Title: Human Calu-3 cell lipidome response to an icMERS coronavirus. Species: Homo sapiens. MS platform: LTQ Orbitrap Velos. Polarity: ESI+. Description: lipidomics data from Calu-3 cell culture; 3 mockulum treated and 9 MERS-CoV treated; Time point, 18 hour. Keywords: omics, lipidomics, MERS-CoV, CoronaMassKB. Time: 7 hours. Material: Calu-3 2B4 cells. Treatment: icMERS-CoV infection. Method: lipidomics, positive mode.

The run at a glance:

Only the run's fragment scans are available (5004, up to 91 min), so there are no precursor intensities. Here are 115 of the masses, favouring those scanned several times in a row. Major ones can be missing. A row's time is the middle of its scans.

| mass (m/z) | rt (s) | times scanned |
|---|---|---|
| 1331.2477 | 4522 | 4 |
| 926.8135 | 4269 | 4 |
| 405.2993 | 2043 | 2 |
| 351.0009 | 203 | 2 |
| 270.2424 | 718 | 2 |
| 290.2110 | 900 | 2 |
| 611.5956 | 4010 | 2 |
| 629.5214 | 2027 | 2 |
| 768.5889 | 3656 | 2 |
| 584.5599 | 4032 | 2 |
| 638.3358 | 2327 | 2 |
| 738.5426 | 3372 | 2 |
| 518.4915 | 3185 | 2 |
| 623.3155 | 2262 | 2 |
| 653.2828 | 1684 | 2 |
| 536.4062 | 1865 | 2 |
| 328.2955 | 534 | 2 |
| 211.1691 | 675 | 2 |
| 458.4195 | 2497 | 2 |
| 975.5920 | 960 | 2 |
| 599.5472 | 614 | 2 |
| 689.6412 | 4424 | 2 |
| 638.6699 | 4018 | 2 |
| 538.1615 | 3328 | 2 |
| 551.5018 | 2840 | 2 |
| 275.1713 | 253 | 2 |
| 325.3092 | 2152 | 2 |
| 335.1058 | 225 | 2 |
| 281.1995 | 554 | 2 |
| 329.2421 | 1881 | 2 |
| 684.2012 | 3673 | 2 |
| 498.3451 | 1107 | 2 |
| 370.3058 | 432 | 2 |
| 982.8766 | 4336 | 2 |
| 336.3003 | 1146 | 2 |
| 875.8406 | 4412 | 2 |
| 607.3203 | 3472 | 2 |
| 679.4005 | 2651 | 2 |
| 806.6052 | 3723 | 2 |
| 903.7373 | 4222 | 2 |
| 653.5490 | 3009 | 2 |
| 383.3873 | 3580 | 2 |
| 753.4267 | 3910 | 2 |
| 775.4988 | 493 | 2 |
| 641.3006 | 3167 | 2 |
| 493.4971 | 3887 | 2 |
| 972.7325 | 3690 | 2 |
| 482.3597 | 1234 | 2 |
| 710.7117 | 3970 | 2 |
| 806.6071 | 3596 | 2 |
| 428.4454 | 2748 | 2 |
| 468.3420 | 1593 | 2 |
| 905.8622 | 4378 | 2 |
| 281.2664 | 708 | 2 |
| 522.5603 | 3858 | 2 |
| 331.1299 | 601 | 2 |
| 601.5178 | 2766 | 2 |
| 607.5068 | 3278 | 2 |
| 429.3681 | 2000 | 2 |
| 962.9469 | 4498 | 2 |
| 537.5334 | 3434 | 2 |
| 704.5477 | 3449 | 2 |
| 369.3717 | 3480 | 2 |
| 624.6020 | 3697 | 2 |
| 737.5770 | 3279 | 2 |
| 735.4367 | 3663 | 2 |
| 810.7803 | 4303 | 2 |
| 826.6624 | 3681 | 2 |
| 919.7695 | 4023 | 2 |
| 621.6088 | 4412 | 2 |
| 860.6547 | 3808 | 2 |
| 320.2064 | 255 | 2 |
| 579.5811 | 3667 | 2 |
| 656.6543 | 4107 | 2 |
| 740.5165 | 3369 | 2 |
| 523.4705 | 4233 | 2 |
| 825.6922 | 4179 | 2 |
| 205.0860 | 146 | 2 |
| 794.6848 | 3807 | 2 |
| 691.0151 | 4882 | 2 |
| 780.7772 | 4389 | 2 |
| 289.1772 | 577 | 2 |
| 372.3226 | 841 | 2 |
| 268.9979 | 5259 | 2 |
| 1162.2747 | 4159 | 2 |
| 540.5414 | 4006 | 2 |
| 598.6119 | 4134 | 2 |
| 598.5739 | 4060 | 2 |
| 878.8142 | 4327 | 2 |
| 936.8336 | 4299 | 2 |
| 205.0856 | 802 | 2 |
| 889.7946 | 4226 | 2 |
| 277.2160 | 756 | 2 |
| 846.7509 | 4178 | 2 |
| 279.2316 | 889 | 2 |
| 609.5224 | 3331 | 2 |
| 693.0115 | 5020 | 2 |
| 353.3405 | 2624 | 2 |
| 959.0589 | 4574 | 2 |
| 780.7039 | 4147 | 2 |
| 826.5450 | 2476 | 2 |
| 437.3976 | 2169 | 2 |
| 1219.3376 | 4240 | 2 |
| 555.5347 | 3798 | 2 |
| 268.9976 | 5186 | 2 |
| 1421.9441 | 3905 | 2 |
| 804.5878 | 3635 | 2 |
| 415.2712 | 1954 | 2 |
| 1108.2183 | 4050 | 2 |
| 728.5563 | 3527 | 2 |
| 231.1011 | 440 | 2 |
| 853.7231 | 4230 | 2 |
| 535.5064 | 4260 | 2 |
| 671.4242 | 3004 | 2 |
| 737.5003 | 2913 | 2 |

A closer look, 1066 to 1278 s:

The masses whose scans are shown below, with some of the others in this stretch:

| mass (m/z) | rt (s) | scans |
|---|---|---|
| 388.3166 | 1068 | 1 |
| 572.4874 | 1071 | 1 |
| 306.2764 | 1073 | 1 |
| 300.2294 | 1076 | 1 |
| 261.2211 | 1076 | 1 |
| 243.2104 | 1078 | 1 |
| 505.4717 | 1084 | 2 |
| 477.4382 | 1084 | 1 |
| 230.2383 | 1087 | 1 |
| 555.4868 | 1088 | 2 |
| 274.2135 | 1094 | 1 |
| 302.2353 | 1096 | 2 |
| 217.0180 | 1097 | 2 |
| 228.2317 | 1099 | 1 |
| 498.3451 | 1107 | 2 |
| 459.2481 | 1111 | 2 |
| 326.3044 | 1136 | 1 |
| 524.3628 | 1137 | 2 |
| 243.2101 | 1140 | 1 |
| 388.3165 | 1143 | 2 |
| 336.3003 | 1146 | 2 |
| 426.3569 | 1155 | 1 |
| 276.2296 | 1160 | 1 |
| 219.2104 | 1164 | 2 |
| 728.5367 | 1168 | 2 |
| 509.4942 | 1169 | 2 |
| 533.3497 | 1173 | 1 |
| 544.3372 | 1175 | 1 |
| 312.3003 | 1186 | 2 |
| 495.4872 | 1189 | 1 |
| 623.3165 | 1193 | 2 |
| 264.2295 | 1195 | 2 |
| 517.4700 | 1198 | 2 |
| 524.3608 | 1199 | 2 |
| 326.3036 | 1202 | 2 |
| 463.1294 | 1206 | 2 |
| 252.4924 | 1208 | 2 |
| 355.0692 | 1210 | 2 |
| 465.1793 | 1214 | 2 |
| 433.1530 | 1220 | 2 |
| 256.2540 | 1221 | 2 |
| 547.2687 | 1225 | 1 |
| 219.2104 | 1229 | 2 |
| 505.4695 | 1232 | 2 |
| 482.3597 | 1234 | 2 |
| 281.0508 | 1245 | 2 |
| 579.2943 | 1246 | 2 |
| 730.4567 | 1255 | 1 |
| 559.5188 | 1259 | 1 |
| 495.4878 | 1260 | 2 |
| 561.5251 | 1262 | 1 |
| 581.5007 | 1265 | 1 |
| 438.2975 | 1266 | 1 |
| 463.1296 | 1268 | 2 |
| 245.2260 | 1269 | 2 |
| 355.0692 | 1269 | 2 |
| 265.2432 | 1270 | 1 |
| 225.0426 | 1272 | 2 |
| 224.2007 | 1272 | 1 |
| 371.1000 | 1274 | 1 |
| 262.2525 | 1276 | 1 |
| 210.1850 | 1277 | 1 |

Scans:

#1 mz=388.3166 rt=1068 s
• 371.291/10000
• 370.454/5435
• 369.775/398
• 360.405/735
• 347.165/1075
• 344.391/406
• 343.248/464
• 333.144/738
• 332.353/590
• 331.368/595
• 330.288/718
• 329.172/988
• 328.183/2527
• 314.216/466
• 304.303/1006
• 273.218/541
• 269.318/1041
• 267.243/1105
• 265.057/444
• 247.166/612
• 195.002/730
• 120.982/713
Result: Best ion formula, uncertain: C20H42N3O4+. Confidence 0.53.
Assigned peaks:
  371.291 C20H39N2O4+ loss of NH3
  273.218 C14H29N2O3+
  267.243 C16H31N2O+
  247.166 C11H23N2O4+

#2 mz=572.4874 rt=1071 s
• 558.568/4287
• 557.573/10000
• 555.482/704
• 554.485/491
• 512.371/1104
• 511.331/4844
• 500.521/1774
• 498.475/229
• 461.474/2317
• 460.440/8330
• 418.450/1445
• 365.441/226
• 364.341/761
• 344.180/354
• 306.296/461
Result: Best ion formula, uncertain: C33H66NO6+. Some main peaks are unassigned, so the spectrum may be mixed.

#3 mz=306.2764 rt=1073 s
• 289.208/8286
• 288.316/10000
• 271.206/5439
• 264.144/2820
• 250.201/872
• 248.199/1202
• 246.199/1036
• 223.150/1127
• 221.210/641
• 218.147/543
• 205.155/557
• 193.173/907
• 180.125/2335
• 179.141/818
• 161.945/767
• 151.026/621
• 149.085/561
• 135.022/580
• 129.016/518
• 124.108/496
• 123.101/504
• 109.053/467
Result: Best ion formula, uncertain: C18H37NNaO+. This ion alone may not settle the call. Some main peaks are unassigned, so the spectrum may be mixed.

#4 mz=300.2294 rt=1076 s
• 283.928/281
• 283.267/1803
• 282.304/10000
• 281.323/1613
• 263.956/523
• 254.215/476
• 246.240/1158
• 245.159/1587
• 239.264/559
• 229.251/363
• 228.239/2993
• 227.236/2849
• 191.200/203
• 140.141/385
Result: Best ion formula, uncertain: C18H31NNaO+. This ion alone may not settle the call. Some main peaks are unassigned, so the spectrum may be mixed.

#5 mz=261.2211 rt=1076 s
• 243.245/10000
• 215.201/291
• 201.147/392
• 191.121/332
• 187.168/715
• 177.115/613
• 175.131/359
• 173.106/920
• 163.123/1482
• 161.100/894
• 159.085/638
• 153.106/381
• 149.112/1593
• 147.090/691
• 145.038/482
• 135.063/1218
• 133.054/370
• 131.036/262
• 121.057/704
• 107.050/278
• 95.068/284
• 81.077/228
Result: Best ion formula, uncertain: C18H29O+. This scan alone may not settle the call. Some main peaks are unassigned, so the spectrum may be mixed.

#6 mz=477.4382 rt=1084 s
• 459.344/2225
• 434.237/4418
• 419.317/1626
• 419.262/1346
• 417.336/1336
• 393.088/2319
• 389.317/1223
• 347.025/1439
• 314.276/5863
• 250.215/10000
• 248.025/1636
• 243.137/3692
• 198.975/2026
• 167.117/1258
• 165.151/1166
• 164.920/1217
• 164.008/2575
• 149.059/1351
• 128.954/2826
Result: Best ion formula, uncertain: C28H58N2NaO2+. This ion alone may not settle the call.

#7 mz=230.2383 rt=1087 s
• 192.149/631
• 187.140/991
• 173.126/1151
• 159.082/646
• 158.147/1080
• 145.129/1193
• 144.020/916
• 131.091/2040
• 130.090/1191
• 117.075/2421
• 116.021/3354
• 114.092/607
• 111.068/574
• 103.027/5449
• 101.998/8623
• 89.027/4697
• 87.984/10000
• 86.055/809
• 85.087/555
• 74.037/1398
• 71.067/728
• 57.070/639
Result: No annotation.

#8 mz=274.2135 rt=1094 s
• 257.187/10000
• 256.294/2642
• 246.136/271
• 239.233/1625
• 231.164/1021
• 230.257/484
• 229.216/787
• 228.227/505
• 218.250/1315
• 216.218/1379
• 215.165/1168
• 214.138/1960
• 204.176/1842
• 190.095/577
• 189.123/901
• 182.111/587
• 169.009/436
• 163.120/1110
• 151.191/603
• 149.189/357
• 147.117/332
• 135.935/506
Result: Best ion formula, uncertain: C16H29NNaO+. This ion alone may not settle the call.

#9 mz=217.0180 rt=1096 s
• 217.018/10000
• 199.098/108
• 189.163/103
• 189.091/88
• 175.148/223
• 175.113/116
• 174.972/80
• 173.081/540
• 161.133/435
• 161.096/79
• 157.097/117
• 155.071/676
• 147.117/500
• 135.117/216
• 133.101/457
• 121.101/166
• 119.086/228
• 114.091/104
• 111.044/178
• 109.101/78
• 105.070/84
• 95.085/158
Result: Mass differences fit C3H6 to 174.972. Fragments with one fitting formula: 111.044 C6H7O2+.

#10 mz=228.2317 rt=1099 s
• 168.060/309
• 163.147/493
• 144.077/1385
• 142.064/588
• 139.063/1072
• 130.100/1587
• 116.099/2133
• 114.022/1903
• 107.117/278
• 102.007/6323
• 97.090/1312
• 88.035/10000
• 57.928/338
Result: Best ion formula, uncertain: C14H30NO+. This scan alone may not settle the call. Some main peaks are unassigned, so the spectrum may be mixed.

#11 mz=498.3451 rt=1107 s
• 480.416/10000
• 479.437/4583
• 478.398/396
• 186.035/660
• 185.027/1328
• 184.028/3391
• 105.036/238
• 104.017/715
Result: Best ion formula, uncertain: C24H51NO7P+. What was isolated is the M+2 isotope of that ion.

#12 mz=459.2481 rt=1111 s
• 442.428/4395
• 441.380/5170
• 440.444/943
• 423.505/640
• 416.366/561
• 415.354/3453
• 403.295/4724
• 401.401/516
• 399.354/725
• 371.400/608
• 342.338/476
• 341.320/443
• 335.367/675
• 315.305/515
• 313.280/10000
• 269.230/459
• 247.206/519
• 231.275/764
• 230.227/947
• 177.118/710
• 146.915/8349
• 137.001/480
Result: Best ion formula, uncertain: C21H41NaO7P+. This scan alone may not settle the call. Some main peaks are unassigned, so the spectrum may be mixed.

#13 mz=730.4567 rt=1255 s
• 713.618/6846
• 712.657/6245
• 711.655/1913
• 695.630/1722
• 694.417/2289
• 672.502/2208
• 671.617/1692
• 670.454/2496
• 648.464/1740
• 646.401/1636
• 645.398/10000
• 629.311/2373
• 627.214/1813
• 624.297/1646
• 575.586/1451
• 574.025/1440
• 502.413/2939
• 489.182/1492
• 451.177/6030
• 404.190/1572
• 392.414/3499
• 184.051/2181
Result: Best ion formula, uncertain: C40H70Cl2NO6+. This ion alone may not settle the call. Some main peaks are unassigned, so the spectrum may be mixed.

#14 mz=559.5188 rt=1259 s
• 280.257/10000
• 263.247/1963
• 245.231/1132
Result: Best ion formula, uncertain: C36H67N2O2+. This scan alone may not settle the call. Some main peaks are unassigned, so the spectrum may be mixed.

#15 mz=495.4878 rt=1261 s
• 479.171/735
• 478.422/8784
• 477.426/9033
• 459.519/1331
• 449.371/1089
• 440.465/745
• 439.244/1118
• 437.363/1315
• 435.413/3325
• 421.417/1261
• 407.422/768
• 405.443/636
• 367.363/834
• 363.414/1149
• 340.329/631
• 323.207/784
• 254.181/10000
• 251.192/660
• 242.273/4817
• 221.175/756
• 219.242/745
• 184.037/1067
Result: Best ion formula, uncertain: C31H63N2O2+. This scan alone may not settle the call. Some main peaks are unassigned, so the spectrum may be mixed.

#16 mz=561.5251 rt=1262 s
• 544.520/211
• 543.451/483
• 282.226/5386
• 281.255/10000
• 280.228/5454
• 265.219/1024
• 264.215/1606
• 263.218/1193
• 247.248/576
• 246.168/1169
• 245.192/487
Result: Best ion formula, uncertain: C36H67N2O2+. What was isolated is the M+2 isotope of that ion.

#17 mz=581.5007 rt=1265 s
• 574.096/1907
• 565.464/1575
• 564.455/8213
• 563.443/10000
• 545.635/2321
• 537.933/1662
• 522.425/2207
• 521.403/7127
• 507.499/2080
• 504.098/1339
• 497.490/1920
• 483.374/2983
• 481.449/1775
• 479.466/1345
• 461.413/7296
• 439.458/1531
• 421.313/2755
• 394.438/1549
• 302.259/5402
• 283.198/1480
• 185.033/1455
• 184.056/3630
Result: Best ion formula, uncertain: C36H66N2NaO2+. This ion alone may not settle the call. Some main peaks are unassigned, so the spectrum may be mixed.

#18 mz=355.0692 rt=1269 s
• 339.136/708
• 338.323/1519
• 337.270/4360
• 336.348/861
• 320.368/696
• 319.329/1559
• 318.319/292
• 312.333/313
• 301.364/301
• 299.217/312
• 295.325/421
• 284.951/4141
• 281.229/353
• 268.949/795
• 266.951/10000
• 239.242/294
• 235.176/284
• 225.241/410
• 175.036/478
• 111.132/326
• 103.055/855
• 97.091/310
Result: Reads as siloxane background ion. This scan alone may not settle the call. Confidence 0.93.

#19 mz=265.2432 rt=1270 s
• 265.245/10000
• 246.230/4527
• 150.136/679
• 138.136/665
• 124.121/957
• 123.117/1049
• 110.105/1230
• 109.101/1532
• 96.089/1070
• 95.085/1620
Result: Not annotated.

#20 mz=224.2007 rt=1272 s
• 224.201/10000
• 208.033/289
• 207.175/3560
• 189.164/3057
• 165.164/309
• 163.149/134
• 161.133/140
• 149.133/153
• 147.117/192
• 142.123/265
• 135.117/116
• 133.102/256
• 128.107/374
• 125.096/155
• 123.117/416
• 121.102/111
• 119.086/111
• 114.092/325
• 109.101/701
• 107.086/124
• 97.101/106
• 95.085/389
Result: Tentatively the lipid FA 14:2 amide (C14H25NO, [M+H]+). Confidence 0.75.
Assigned peaks:
  224.201 C14H26NO+ precursor
  207.175 C14H23O+ loss of NH3
  189.164 C14H21+ loss of H2O + NH3
  165.164 C12H21+ loss of C2H5NO
  149.133 C11H17+ loss of C3H9NO
  147.117 C11H15+
  142.123 C8H16NO+ loss of C6H10
  128.107 C7H14NO+ loss of C7H12
  125.096 C8H13O+ loss of C6H13N
  123.117 C9H15+
  114.092 C6H12NO+
  109.101 C8H13+
  95.085 C7H11+

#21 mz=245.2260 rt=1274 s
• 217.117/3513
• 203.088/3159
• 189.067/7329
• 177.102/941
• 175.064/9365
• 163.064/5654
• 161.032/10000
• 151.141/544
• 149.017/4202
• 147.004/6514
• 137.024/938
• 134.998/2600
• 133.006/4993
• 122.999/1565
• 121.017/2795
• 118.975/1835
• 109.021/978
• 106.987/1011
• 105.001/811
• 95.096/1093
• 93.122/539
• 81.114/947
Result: Best ion formula, uncertain: C18H29+. This ion alone may not settle the call. Some main peaks are unassigned, so the spectrum may be mixed.

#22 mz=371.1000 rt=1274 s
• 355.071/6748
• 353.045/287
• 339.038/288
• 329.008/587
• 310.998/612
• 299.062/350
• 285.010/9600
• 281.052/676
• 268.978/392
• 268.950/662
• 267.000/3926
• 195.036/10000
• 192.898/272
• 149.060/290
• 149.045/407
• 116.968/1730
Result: Reads as siloxane background ion. Confidence 0.95.

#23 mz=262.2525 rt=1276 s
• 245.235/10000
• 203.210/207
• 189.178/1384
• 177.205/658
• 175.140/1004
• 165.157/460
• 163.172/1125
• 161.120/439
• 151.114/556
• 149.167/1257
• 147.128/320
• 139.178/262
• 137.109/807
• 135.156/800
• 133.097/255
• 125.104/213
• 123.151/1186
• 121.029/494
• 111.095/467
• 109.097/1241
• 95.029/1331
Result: Composition C18H32N+; not identified further. This scan alone may not settle the call. Some main peaks are unassigned, so the spectrum may be mixed.

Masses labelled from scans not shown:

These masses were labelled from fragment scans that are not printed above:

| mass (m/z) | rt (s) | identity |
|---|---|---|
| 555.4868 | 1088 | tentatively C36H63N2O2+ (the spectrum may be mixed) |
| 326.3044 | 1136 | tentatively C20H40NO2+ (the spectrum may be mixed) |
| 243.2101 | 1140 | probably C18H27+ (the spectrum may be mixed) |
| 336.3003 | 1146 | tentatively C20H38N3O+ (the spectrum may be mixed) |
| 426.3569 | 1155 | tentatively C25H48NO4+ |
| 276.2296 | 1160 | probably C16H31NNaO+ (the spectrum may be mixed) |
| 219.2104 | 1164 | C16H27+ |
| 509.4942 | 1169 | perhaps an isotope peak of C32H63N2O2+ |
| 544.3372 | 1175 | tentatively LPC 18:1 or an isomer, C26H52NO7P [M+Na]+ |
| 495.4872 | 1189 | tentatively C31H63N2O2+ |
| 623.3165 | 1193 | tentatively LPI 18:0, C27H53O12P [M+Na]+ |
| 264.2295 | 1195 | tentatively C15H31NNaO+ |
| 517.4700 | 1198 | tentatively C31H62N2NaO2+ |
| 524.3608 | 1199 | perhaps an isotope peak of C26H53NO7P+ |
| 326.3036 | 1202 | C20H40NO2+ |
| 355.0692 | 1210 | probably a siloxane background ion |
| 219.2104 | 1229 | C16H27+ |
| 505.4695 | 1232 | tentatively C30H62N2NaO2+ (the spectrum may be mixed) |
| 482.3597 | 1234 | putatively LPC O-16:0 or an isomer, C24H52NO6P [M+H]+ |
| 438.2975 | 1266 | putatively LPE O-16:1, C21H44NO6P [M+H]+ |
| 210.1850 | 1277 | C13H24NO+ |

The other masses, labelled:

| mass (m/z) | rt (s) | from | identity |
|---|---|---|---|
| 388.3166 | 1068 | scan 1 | tentatively C20H42N3O4+ |
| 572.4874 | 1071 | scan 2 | tentatively C33H66NO6+ (the spectrum may be mixed) |
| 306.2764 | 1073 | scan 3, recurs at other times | tentatively C18H37NNaO+ (the spectrum may be mixed) (perhaps background, or a peak's tail) |
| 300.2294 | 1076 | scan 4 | tentatively C18H31NNaO+ (the spectrum may be mixed) |
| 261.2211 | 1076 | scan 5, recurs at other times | tentatively C18H29O+ (the spectrum may be mixed) (perhaps background, or a peak's tail) |
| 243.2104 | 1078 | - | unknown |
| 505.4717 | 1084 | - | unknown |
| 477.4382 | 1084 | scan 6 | tentatively C28H58N2NaO2+ |
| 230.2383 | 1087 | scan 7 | unknown |
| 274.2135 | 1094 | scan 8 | tentatively C16H29NNaO+ |
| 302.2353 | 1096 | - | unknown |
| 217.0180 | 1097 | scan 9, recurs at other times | unknown (perhaps background, or a peak's tail) |
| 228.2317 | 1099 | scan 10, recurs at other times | tentatively C14H30NO+ (the spectrum may be mixed) (perhaps background, or a peak's tail) |
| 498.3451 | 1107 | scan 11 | perhaps an isotope peak of C24H51NO7P+ |
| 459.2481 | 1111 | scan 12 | tentatively C21H41NaO7P+ (the spectrum may be mixed) |
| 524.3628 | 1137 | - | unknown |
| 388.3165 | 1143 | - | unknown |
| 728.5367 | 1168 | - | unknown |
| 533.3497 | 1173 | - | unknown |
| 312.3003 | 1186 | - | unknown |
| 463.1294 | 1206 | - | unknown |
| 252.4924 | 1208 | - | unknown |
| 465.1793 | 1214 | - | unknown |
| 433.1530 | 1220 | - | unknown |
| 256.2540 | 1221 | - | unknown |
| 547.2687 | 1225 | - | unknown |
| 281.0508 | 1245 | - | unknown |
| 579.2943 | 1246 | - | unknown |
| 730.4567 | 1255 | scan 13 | tentatively C40H70Cl2NO6+ (the spectrum may be mixed) |
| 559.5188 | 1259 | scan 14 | tentatively C36H67N2O2+ (the spectrum may be mixed) |
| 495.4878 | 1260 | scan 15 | tentatively C31H63N2O2+ (the spectrum may be mixed) |
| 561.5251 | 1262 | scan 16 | perhaps an isotope peak of C36H67N2O2+ |
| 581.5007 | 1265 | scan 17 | tentatively C36H66N2NaO2+ (the spectrum may be mixed) |
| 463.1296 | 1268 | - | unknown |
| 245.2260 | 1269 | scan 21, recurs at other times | tentatively C18H29+ (the spectrum may be mixed) (perhaps background, or a peak's tail) |
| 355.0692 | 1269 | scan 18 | probably a siloxane background ion |
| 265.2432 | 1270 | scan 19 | unknown |
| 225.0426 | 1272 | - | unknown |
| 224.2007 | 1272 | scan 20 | tentatively FA 14:2 amide, C14H25NO [M+H]+ |
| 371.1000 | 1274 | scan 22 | probably a siloxane background ion |
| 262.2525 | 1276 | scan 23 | probably C18H32N+ (the spectrum may be mixed) |